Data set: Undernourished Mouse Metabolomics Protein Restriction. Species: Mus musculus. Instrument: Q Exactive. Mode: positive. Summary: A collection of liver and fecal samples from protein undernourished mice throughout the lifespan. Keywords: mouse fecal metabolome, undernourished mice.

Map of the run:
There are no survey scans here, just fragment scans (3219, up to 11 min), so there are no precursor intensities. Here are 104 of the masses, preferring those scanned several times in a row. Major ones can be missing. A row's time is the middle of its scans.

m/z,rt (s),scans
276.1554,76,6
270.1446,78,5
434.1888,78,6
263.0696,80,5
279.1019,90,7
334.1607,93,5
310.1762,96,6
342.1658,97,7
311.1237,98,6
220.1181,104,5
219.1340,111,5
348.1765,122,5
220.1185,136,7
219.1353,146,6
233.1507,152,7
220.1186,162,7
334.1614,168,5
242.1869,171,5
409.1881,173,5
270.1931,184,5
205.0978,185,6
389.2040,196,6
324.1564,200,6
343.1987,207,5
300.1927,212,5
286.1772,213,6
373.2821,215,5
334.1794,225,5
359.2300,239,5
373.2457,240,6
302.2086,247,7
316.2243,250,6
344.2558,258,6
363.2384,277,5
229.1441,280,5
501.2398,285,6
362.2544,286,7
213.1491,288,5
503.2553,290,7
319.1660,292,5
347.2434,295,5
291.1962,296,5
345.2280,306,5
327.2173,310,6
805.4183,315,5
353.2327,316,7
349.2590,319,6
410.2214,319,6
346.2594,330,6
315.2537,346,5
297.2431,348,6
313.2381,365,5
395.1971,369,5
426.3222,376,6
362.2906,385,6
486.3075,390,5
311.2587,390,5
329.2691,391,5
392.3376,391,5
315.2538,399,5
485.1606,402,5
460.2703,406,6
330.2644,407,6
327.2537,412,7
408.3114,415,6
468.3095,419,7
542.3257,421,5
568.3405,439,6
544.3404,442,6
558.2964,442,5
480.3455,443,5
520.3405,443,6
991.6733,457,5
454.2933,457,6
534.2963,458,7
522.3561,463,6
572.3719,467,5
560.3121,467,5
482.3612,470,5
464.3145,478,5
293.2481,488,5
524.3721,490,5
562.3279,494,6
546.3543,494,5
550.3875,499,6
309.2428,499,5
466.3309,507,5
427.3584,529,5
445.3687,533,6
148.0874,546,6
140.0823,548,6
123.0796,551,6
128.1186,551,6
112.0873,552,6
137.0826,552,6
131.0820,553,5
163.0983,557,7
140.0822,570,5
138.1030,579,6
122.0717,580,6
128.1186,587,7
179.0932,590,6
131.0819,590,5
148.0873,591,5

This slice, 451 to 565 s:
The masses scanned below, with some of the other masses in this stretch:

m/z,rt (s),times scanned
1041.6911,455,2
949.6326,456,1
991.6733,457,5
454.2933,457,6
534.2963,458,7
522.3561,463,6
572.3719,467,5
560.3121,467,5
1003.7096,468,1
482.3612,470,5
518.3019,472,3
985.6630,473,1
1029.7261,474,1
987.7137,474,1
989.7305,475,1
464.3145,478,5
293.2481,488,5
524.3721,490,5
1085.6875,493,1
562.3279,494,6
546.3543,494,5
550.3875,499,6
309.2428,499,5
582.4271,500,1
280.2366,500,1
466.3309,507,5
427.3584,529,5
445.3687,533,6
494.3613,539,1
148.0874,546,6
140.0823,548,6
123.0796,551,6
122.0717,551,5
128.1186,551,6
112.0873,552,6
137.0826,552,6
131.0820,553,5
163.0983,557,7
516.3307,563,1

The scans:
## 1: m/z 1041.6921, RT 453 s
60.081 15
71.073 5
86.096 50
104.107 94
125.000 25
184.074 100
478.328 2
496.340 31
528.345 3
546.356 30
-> Low-mass fragments fit 104.107 C5H14NO+, 86.096 C5H12N+, 60.081 C3H10N+. No formula scored well. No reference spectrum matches.

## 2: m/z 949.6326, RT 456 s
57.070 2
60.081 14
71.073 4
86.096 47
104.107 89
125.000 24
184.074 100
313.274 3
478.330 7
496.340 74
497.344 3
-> Low-mass fragments fit 104.107 C5H14NO+, 86.096 C5H12N+, 60.081 C3H10N+. No formula scored well. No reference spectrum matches.

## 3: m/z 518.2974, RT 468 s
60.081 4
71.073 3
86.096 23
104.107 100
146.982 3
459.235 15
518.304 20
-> Low-mass fragments fit 104.107 C5H14NO+, 86.096 C5H12N+. No formula scored well. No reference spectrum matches.

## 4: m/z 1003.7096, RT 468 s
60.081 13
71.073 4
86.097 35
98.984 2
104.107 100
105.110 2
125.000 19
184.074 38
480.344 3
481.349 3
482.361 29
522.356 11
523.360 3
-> Low-mass fragments fit 104.107 C5H14NO+, 86.097 C5H12N+, 60.081 C3H10N+. No formula scored well. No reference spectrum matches.

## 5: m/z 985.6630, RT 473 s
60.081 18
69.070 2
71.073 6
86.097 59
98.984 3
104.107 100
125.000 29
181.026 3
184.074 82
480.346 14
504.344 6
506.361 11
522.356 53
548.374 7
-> Low-mass fragments fit 104.107 C5H14NO+, 86.097 C5H12N+, 60.081 C3H10N+. No formula scored well. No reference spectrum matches.

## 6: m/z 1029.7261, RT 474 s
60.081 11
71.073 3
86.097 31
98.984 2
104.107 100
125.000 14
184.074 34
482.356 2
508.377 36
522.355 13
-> Ion formula probably C52H107N2O13P2+. Another ion of the same compound would help confirm this.
Fragment ions:
  508.377 = C26H55NO6P+
  184.074 = C5H15NO4P+
  125.000 = C2H6O4P+
  104.107 = C5H14NO+
  86.097 = C5H12N+
  60.081 = C3H10N+

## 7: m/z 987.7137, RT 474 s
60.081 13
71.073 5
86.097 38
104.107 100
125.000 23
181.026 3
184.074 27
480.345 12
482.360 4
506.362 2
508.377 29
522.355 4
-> Ion formula probably C50H105N2O12P2+.
Fragment ions:
  508.377 = C26H55NO6P+
  480.345 = C24H51NO6P+
  184.074 = C5H15NO4P+
  125.000 = C2H6O4P+
  104.107 = C5H14NO+
  86.097 = C5H12N+
  60.081 = C3H10N+

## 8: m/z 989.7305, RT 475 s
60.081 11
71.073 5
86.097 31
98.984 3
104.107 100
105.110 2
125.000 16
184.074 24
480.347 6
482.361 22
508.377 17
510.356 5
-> Low-mass fragments fit 104.107 C5H14NO+, 86.097 C5H12N+, 60.081 C3H10N+. No formula scored well. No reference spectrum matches.

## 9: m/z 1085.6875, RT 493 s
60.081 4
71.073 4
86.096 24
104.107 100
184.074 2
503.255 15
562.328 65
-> Low-mass fragments fit 104.107 C5H14NO+, 86.096 C5H12N+. No formula scored well. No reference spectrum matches.

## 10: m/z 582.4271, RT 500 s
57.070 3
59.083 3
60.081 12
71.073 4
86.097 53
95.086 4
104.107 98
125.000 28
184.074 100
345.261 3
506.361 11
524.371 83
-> Low-mass fragments fit 104.107 C5H14NO+, 86.097 C5H12N+, 60.081 C3H10N+. No formula scored well. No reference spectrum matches.

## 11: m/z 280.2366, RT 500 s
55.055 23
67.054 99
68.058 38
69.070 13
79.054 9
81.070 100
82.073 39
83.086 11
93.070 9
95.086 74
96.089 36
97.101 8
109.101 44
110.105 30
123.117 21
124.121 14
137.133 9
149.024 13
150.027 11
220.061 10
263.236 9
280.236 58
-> Ion formula probably C18H31O2+. Class: Fatty Acyls. What was isolated is the M+1 isotope of that ion.

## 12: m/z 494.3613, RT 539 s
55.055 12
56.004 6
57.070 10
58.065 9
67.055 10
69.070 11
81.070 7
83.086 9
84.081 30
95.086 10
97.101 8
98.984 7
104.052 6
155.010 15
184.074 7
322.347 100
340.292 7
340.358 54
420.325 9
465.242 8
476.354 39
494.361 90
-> Probably LPE O-20:1, C25H52NO6P, as [M+H]+.
Fragment ions:
  494.361 = precursor
  420.325 = C22H47NO4P+
  340.358 = C22H46NO+
  322.347 = C22H44N+
  184.074 = C5H15NO4P+
  155.010 = C3H8O5P+
  98.984 = H4O4P+
  97.101 = C7H13+
  95.086 = C7H11+
  84.081 = C5H10N+
  83.086 = C6H11+
  81.070 = C6H9+
  69.070 = C5H9+
  67.055 = C5H7+
  58.065 = C3H8N+
  57.070 = C4H9+
  55.055 = C4H7+

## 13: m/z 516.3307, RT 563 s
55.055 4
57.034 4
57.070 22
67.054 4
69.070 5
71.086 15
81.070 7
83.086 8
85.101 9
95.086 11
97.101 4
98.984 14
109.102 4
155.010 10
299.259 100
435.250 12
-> Low-mass fragments fit 95.086 C7H11+, 85.101 C6H13+, 83.086 C6H11+, 81.070 C6H9+, 71.086 C5H11+, 57.070 C4H9+. Ranked ion formulas (unconfirmed): C23H51NO9P+, score 0.32; C28H47NNaO6+, score 0.13. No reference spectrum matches.

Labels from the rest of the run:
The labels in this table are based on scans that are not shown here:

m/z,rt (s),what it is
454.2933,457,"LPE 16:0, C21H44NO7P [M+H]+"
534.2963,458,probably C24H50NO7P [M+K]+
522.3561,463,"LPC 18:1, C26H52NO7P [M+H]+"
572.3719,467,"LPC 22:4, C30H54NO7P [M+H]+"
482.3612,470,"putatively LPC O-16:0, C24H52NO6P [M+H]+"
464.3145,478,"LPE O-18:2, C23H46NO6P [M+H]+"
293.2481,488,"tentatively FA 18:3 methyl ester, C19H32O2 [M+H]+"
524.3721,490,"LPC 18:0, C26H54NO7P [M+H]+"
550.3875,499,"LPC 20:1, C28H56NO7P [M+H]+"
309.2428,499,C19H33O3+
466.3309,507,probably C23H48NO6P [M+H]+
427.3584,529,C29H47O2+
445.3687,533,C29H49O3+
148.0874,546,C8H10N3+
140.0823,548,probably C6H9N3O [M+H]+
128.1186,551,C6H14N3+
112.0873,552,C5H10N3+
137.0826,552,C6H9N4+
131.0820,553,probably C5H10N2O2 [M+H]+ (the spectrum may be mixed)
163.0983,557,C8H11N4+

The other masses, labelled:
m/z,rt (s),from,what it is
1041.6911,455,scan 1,no label
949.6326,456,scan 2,no label
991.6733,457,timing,probably [2M+H]+ of the molecule that gives 534.2963 (C24H50NO7P)
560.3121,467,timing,probably [M+K]+ of the molecule that gives 522.3561 (LPC 18:1)
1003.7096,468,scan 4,no label
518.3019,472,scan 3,no label
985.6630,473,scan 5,no label
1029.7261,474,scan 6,tentatively C52H107N2O13P2+
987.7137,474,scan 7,tentatively C50H105N2O12P2+
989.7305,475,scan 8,no label
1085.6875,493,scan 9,no label
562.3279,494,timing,probably [M+K]+ of the molecule that gives 524.3721 (LPC 18:0)
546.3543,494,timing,probably [M+Na]+ of the molecule that gives 524.3721 (LPC 18:0)
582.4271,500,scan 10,no label
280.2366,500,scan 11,perhaps an isotope peak of C18H31O2+
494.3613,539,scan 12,"likely LPE O-20:1, C25H52NO6P [M+H]+"
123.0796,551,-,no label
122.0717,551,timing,probably [M+H-H2O]+ of the molecule that gives 140.0823 (C6H9N3O)
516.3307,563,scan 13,no label

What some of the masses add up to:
- At 458 s, 2 masses probably come from one molecule, C24H50NO7P: 534.2963 [M+K]+ and 991.6733 [2M+H]+.
- At 463 s, 2 masses probably come from one molecule, LPC 18:1 (C26H52NO7P): 522.3561 [M+H]+ and 560.3121 [M+K]+.
- At 490 s, 3 masses probably come from one molecule, LPC 18:0 (C26H54NO7P): 524.3721 [M+H]+, 546.3543 [M+Na]+ and 562.3279 [M+K]+.
- At 548 s, 2 masses probably come from one molecule, C6H9N3O: 140.0823 [M+H]+ and 122.0717 [M+H-H2O]+.